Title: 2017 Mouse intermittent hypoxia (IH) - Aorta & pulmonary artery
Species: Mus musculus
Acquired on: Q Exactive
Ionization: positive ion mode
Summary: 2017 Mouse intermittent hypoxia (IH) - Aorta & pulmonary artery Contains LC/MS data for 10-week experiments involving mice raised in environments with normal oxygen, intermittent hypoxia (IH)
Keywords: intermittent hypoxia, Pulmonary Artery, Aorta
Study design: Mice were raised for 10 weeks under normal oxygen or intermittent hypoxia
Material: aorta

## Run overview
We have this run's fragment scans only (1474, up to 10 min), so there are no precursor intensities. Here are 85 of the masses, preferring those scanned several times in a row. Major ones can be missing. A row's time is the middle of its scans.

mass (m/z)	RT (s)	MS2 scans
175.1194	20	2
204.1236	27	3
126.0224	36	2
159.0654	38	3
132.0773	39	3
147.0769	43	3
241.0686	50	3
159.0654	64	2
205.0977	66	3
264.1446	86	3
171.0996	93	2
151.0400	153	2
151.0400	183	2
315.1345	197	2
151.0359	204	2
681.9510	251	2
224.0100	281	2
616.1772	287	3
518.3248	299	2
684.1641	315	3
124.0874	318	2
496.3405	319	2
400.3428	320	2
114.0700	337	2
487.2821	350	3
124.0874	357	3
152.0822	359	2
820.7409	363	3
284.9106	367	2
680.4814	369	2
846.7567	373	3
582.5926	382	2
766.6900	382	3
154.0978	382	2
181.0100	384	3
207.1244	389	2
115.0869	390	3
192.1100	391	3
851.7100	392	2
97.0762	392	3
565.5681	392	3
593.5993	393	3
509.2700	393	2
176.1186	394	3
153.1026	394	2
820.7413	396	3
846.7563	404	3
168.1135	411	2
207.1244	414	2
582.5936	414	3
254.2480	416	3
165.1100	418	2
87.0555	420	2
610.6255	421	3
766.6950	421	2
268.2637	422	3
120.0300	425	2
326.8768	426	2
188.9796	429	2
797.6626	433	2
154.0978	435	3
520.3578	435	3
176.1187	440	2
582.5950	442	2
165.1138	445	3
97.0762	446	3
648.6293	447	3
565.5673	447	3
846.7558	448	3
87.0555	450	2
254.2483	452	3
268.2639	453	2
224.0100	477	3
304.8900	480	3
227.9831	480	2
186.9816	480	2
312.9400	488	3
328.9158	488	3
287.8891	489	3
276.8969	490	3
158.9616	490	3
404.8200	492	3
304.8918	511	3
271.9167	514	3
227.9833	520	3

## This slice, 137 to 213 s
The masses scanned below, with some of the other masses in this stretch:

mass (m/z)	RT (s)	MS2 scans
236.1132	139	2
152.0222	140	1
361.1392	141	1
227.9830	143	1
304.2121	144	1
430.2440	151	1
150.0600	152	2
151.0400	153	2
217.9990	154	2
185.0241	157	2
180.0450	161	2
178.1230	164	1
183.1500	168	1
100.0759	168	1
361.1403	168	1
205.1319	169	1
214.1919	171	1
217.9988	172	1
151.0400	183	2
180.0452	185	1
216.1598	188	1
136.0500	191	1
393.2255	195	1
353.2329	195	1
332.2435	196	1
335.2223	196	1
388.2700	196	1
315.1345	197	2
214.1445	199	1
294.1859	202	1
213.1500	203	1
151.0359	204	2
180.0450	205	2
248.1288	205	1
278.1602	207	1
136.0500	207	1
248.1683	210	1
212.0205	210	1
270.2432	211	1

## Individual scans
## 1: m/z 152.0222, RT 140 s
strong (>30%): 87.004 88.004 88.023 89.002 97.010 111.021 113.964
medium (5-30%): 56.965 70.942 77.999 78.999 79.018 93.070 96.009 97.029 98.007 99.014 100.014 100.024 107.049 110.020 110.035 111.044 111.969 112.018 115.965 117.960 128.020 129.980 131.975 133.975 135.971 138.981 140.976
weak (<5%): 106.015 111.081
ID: Fragments with one fitting formula: 79.018 C5H3O+.

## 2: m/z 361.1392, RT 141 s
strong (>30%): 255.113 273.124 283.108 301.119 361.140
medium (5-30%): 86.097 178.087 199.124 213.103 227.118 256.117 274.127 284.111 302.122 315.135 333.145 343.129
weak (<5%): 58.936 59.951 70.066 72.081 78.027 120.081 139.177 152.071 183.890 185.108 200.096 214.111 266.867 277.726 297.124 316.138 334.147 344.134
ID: Likely formula C18H20N2O6 ([M+H]+, ion C18H21N2O6+). Confidence 0.97.
Assigned peaks:
  m/z 361.140 C18H21N2O6+ precursor
  m/z 343.129 C18H19N2O5+ (H2O lost)
  m/z 333.145 C17H21N2O5+ (CO lost)
  m/z 315.135 C17H19N2O4+ (CH2O2 lost)
  m/z 301.119 C16H17N2O4+ (C2H4O2 lost)
  m/z 283.108 C16H15N2O3+ (C2H6O3 lost)
  m/z 273.124 C15H17N2O3+ (C3H4O3 lost)
  m/z 255.113 C15H15N2O2+ (C3H6O4 lost)
  m/z 227.118 C14H15N2O+ (C4H6O5 lost)
  m/z 213.103 C13H13N2O+ (C5H8O5 lost)
  m/z 199.124 C13H15N2+ (C5H6O6 lost)
  m/z 178.087 C10H12NO2+ (C8H9NO4 lost)
  m/z 86.097 C5H12N+
Possible structures for C18H20N2O6 [M+H]+ (probability):
  CC1=C(CCC(=O)O)C(=Cc2[nH]c(C=O)c(C)c2CCC(=O)O)NC1=O (in silico) 9%
  Cc1c(-c2[nH]c(C=O)c(CCC(=O)O)c2C)[nH]c(C=O)c1CCC(=O)O (in silico) 3%
  Cc1c(C=O)[nH]c(-c2[nH]c(C=O)c(C)c2CCC(=O)O)c1CCC(=O)O (in silico) 3%
  other 85%

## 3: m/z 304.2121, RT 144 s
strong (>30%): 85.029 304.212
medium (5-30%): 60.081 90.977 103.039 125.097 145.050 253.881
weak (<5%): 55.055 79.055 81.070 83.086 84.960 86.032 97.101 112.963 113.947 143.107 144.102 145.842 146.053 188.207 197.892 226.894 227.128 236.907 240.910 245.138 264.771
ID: CAR 8:0;O, C15H29NO5, [M+H]+; acylcarnitine by its class-specific fragments.
Assigned peaks:
  m/z 304.212 C15H30NO5+ precursor
  m/z 227.128 C12H19O4+
  m/z 145.050 C6H9O4+ (C9H21NO lost)
  m/z 125.097 C8H13O+ (C7H17NO4 lost)
  m/z 103.039 C4H7O3+
  m/z 85.029 C4H5O2+
  m/z 60.081 C3H10N+

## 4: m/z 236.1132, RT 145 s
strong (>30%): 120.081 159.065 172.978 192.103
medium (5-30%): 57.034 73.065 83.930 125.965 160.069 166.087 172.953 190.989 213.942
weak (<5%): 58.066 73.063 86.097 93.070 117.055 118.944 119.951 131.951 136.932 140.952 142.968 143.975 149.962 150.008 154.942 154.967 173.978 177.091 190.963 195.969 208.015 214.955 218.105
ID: The ion is C9H18NO6+. Confidence 0.99.
Assigned peaks:
  m/z 159.065 C7H11O4+ (C2H7NO2 lost)
  m/z 73.065 C4H9O+ (C5H9NO5 lost)
  m/z 57.034 C3H5O+ (C6H13NO5 lost)

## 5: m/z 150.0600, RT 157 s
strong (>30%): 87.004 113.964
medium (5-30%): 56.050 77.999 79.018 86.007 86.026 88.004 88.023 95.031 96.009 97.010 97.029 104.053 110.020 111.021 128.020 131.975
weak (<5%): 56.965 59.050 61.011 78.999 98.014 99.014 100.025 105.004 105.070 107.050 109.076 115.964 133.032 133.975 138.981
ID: Fragments with one fitting formula: 56.050 C3H6N+.

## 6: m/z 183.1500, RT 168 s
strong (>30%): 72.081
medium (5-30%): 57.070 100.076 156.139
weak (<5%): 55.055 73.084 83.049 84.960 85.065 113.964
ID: The ion is C10H19N2O+. Confidence 1.00.
Assigned peaks:
  m/z 156.139 C9H18NO+ (HCN lost)
  m/z 100.076 C5H10NO+ (C5H9N lost)
  m/z 72.081 C4H10N+ (C6H9NO lost)
  m/z 57.070 C4H9+ (C6H10N2O lost)

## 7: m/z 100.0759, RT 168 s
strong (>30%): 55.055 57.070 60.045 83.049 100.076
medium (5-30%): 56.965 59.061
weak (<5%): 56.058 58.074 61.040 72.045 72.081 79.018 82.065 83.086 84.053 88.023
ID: The ion is C5H10NO+. Confidence 1.00.
Assigned peaks:
  m/z 100.076 C5H10NO+ precursor
  m/z 83.049 C5H7O+ (NH3 lost)
  m/z 60.045 C2H6NO+ (C3H4 lost)
  m/z 57.070 C4H9+ (HNCO lost)
  m/z 55.055 C4H7+ (CH3NO lost)

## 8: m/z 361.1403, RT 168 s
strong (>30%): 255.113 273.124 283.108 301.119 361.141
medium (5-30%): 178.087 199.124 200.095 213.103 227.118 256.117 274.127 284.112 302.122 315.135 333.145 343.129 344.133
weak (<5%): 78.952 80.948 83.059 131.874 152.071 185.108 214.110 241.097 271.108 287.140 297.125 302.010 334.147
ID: Likely formula C18H20N2O6 ([M+H]+, ion C18H21N2O6+). Confidence 0.97.
Assigned peaks:
  m/z 361.141 C18H21N2O6+ precursor
  m/z 343.129 C18H19N2O5+ (H2O lost)
  m/z 333.145 C17H21N2O5+ (CO lost)
  m/z 315.135 C17H19N2O4+ (CH2O2 lost)
  m/z 301.119 C16H17N2O4+ (C2H4O2 lost)
  m/z 283.108 C16H15N2O3+ (C2H6O3 lost)
  m/z 273.124 C15H17N2O3+ (C3H4O3 lost)
  m/z 255.113 C15H15N2O2+ (C3H6O4 lost)
  m/z 227.118 C14H15N2O+ (C4H6O5 lost)
  m/z 213.103 C13H13N2O+ (C5H8O5 lost)
  m/z 199.124 C13H15N2+ (C5H6O6 lost)
  m/z 178.087 C10H12NO2+ (C8H9NO4 lost)
Possible structures for C18H20N2O6 [M+H]+ (probability):
  CC1=C(CCC(=O)O)C(=Cc2[nH]c(C=O)c(C)c2CCC(=O)O)NC1=O (in silico) 9%
  Cc1c(-c2[nH]c(C=O)c(CCC(=O)O)c2C)[nH]c(C=O)c1CCC(=O)O (in silico) 3%
  Cc1c(C=O)[nH]c(-c2[nH]c(C=O)c(C)c2CCC(=O)O)c1CCC(=O)O (in silico) 3%
  other 85%

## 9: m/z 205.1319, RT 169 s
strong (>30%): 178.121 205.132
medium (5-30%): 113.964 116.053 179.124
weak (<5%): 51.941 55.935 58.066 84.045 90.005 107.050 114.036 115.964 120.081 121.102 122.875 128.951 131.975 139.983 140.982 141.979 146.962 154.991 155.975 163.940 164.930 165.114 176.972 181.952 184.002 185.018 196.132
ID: The ion is C10H18N2NaO+. Confidence 0.94.
Assigned peaks:
  m/z 205.132 C10H18N2NaO+ precursor
  m/z 178.121 C9H17NNaO+ (HCN lost)
  m/z 120.081 C8H10N+

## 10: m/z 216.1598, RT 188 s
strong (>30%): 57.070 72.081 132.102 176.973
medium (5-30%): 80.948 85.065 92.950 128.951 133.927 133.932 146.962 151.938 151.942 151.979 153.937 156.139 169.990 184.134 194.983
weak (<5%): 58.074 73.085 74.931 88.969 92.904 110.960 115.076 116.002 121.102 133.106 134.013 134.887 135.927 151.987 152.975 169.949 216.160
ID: Likely formula C11H21NO3 ([M+H]+, ion C11H22NO3+). Confidence 1.00.
Assigned peaks:
  m/z 216.160 C11H22NO3+ precursor
  m/z 184.134 C10H18NO2+ (CH4O lost)
  m/z 156.139 C9H18NO+ (C2H4O2 lost)
  m/z 132.102 C6H14NO2+ (C5H8O lost)
  m/z 85.065 C5H9O+ (C6H13NO2 lost)
  m/z 72.081 C4H10N+ (C7H12O3 lost)
  m/z 57.070 C4H9+ (C7H13NO3 lost)

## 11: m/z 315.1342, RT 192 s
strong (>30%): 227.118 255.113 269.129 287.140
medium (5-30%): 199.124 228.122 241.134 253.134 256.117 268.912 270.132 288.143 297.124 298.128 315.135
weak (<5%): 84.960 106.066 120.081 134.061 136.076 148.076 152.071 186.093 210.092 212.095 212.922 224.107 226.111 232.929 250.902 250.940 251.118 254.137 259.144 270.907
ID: Likely formula C17H18N2O4 ([M+H]+, ion C17H19N2O4+). Confidence 0.81. Likely class: Tetrapyrroles and derivatives.
Assigned peaks:
  m/z 315.135 C17H19N2O4+ precursor
  m/z 297.124 C17H17N2O3+ (H2O lost)
  m/z 287.140 C16H19N2O3+ (CO lost)
  m/z 269.129 C16H17N2O2+ (CH2O2 lost)
  m/z 255.113 C15H15N2O2+ (C2H4O2 lost)
  m/z 253.134 C16H17N2O+ (CH2O3 lost)
  m/z 251.118 C16H15N2O+ (CH2O2 + H2O lost)
  m/z 241.134 C15H17N2O+ (C2H2O3 lost)
  m/z 227.118 C14H15N2O+ (C3H4O3 lost)
  m/z 199.124 C13H15N2+ (C4H4O4 lost)
  m/z 152.071 C8H10NO2+ (C9H9NO2 lost)
  m/z 134.061 C8H8NO+ (C9H11NO3 lost)
Possible structures for C17H18N2O4 [M+H]+ (probability):
  C=CC1=C(C)C(=O)NC1=Cc1[nH]c(C=O)c(CCC(=O)O)c1C 27%
  C=CC1=C(C)C(=Cc2[nH]c(C=O)c(CCC(=O)O)c2C)NC1=O 6%
  other 67%

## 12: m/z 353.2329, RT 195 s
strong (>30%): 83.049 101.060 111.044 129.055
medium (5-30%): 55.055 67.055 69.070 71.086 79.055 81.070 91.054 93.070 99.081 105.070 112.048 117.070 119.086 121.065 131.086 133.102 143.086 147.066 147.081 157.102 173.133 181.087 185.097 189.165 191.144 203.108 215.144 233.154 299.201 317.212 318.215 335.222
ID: The ion is C20H33O5+. Confidence 1.00.
Assigned peaks:
  m/z 335.222 C20H31O4+ (H2O lost)
  m/z 317.212 C20H29O3+ (2 H2O lost)
  m/z 299.201 C20H27O2+ (3 H2O lost)
  m/z 233.154 C15H21O2+ (C5H12O3 lost)
  m/z 191.144 C13H19O+ (C7H14O4 lost)
  m/z 189.165 C14H21+ (C6H12O5 lost)
  m/z 185.097 C13H13O+
  m/z 181.087 C10H13O3+ (C10H20O2 lost)
  m/z 173.133 C13H17+ (C7H16O5 lost)
  m/z 157.102 C12H13+
  m/z 147.081 C10H11O+
  m/z 147.066 C6H11O4+
  m/z 143.086 C11H11+
  m/z 133.102 C10H13+
  m/z 131.086 C10H11+
  m/z 129.055 C6H9O3+
  m/z 121.065 C8H9O+
  m/z 119.086 C9H11+
  m/z 117.070 C9H9+
  m/z 111.044 C6H7O2+
  m/z 105.070 C8H9+
  m/z 101.060 C5H9O2+
  m/z 99.081 C6H11O+
  m/z 93.070 C7H9+
  m/z 91.054 C7H7+
  m/z 83.049 C5H7O+
  m/z 81.070 C6H9+
  m/z 79.055 C6H7+
  m/z 71.086 C5H11+
  m/z 69.070 C5H9+
  m/z 67.055 C5H7+
  m/z 55.055 C4H7+

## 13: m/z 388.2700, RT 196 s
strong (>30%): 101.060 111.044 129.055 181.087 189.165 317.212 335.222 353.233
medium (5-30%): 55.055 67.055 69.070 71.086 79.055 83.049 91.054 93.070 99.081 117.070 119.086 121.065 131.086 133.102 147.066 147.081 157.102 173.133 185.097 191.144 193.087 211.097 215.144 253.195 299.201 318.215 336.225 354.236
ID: [M+NH4]+ of C20H34O6; best candidate, uncertain: 6-keto-PGF1a, CCCCCC(O)C=CC1C(O)CC(O)C1CC(=O)CCCCC(=O)O. Confidence 0.60.
Assigned peaks:
  m/z 353.233 C20H33O5+ (H2O + NH3 lost)
  m/z 335.222 C20H31O4+ (2 H2O + NH3 lost)
  m/z 317.212 C20H29O3+
  m/z 299.201 C20H27O2+
  m/z 253.195 C19H25+
  m/z 211.097 C11H15O4+
  m/z 193.087 C11H13O3+
  m/z 191.144 C13H19O+
  m/z 189.165 C14H21+
  m/z 185.097 C13H13O+
  m/z 181.087 C10H13O3+
  m/z 173.133 C13H17+
  m/z 157.102 C12H13+
  m/z 147.081 C10H11O+
  m/z 147.066 C6H11O4+
  m/z 133.102 C10H13+
  m/z 131.086 C10H11+
  m/z 129.055 C6H9O3+
  m/z 121.065 C8H9O+
  m/z 119.086 C9H11+
  m/z 117.070 C9H9+
  m/z 111.044 C6H7O2+
  m/z 101.060 C5H9O2+
  m/z 99.081 C6H11O+
  m/z 93.070 C7H9+
  m/z 91.054 C7H7+
  m/z 83.049 C5H7O+
  m/z 79.055 C6H7+
  m/z 71.086 C5H11+
  m/z 69.070 C5H9+
  m/z 67.055 C5H7+
  m/z 55.055 C4H7+
Possible structures for C20H34O6 [M+NH4]+ (probability):
  6-keto-PGF1a, CCCCCC(O)C=CC1C(O)CC(O)C1CC(=O)CCCCC(=O)O 60%
  CCCCCC(O)C=CC1C(O)CC2OC(C(O)CCCC(=O)O)CC21 5%
  CCCCCC=CCC(O)C=CC(O)C1CC(O)C(CCCC(=O)O)O1 4%
  other 31%

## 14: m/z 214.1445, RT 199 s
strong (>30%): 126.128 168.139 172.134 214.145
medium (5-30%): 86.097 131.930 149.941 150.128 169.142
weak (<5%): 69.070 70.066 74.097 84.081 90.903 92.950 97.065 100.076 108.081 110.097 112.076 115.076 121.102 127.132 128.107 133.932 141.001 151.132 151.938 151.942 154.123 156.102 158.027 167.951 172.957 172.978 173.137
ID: Likely formula C11H19NO3 ([M+H]+, ion C11H20NO3+). Confidence 0.94. Likely class: Carboxylic acids and derivatives.
Assigned peaks:
  m/z 214.145 C11H20NO3+ precursor
  m/z 172.134 C9H18NO2+ (C2H2O lost)
  m/z 168.139 C10H18NO+ (CH2O2 lost)
  m/z 150.128 C10H16N+ (CH2O2 + H2O lost)
  m/z 126.128 C8H16N+ (C3H4O3 lost)
  m/z 112.076 C6H10NO+ (C5H10O2 lost)
  m/z 86.097 C5H12N+ (C6H8O3 lost)
  m/z 70.066 C4H8N+ (C7H12O3 lost)
  m/z 69.070 C5H9+ (C6H11NO3 lost)
Possible structures for C11H19NO3 [M+H]+ (probability):
  4-methyl-2-[[(Z)-4-oxopent-2-en-2-yl]amino]pentanoic acid, CC(=O)C=C(C)NC(CC(C)C)C(=O)O 30%
  CCC(C)C(NC(C)=CC(C)=O)C(=O)O (in silico) 3%
  other 67%

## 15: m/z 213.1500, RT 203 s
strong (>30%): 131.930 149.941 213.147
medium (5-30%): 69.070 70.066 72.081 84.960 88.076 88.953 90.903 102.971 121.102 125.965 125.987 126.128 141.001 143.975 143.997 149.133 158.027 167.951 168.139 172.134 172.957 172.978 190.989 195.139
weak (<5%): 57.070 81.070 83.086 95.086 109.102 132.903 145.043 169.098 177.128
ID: Ion formula probably C12H21O3+. This spectrum alone may not be enough to confirm it. Much of the strong signal is not assigned to this ion.

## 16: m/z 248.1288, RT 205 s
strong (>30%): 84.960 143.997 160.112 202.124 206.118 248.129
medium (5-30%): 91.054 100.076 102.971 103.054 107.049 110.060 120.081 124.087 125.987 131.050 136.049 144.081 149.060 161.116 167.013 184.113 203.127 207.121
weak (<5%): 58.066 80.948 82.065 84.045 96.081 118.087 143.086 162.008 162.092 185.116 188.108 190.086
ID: Likely formula C14H17NO3 ([M+H]+, ion C14H18NO3+). Confidence 0.95.
Assigned peaks:
  m/z 248.129 C14H18NO3+ precursor
  m/z 206.118 C12H16NO2+ (C2H2O lost)
  m/z 202.124 C13H16NO+ (CH2O2 lost)
  m/z 184.113 C13H14N+ (CH2O2 + H2O lost)
  m/z 160.112 C11H14N+ (C3H4O3 lost)
  m/z 149.060 C9H9O2+ (C5H9NO lost)
  m/z 144.081 C10H10N+ (C4H8O3 lost)
  m/z 131.050 C9H7O+ (C5H11NO2 lost)
  m/z 120.081 C8H10N+ (C6H8O3 lost)
  m/z 118.087 C5H12NO2+ (C9H6O lost)
  m/z 110.060 C6H8NO+ (C8H10O2 lost)
  m/z 107.049 C7H7O+ (C7H11NO2 lost)
  m/z 103.054 C8H7+ (C6H11NO3 lost)
  m/z 100.076 C5H10NO+ (C9H8O2 lost)
  m/z 91.054 C7H7+ (C7H11NO3 lost)
Possible structures for C14H17NO3 [M+H]+ (probability):
  2-(4-oxopent-2-en-2-ylamino)-3-phenylpropanoic acid, CC(=O)C=C(C)NC(Cc1ccccc1)C(=O)O 44%
  other 56%

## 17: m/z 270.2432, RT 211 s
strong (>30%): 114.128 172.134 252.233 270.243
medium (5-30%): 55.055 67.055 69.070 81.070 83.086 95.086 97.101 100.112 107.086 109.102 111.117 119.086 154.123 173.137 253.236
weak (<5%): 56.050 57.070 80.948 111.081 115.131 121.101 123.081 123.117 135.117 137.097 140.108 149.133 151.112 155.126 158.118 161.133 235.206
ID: The ion is C16H32NO2+. Confidence 0.99.
Assigned peaks:
  m/z 270.243 C16H32NO2+ precursor
  m/z 252.233 C16H30NO+ (H2O lost)
  m/z 172.134 C9H18NO2+ (C7H14 lost)
  m/z 154.123 C9H16NO+ (C7H16O lost)
  m/z 140.108 C8H14NO+ (C8H18O lost)
  m/z 137.097 C9H13O+
  m/z 119.086 C9H11+
  m/z 114.128 C7H16N+ (C9H16O2 lost)
  m/z 111.117 C8H15+ (C8H17NO2 lost)
  m/z 109.102 C8H13+ (C8H19NO2 lost)
  m/z 107.086 C8H11+
  m/z 100.112 C6H14N+ (C10H18O2 lost)
  m/z 97.101 C7H13+ (C9H19NO2 lost)
  m/z 95.086 C7H11+ (C9H21NO2 lost)
  m/z 83.086 C6H11+ (C10H21NO2 lost)
  m/z 81.070 C6H9+ (C10H23NO2 lost)
  m/z 69.070 C5H9+
  m/z 67.055 C5H7+
  m/z 55.055 C4H7+

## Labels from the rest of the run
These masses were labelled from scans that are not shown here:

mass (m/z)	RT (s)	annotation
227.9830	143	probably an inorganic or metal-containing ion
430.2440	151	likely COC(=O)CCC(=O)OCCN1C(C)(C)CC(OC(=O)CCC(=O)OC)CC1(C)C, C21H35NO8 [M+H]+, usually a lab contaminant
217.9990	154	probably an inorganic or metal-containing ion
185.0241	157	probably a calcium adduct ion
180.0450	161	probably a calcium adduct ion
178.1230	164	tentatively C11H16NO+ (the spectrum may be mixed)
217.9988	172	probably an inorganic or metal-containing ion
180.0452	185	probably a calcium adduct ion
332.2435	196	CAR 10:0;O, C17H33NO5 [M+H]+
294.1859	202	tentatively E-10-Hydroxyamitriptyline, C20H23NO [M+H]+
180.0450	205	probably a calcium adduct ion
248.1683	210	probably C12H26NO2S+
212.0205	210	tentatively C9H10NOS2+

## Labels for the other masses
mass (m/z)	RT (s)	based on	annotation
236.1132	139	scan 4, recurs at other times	C9H18NO6+ (perhaps background, or a peak's tail)
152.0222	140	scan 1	unknown
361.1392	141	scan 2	probably C18H20N2O6 [M+H]+
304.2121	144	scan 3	CAR 8:0;O, C15H29NO5 [M+H]+
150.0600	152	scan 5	unknown
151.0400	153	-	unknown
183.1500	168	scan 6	C10H19N2O+
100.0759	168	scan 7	C5H10NO+
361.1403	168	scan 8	probably C18H20N2O6 [M+H]+
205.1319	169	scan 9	C10H18N2NaO+
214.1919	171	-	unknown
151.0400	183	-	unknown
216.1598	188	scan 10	probably C11H21NO3 [M+H]+
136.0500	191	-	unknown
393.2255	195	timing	probably [M+Na]+ of the molecule that gives 388.2700 (tentatively 6-keto-PGF1a)
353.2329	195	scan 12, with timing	probably [M+H-H2O]+ of the molecule that gives 388.2700 (tentatively 6-keto-PGF1a)
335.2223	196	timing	probably [M+H-2H2O]+ of the molecule that gives 388.2700 (tentatively 6-keto-PGF1a)
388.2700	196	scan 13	tentatively 6-keto-PGF1a, C20H34O6 [M+NH4]+
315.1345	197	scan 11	probably C17H18N2O4 [M+H]+
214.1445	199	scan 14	probably C11H19NO3 [M+H]+
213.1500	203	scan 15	tentatively C12H21O3+ (the spectrum may be mixed)
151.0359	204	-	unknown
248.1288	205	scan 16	probably C14H17NO3 [M+H]+
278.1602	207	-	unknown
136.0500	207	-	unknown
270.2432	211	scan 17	C16H32NO2+

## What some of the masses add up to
- At 196 s, 4 masses probably come from one molecule, tentatively 6-keto-PGF1a (C20H34O6): 388.2700 [M+NH4]+, 393.2255 [M+Na]+, 353.2329 [M+H-H2O]+ and 335.2223 [M+H-2H2O]+.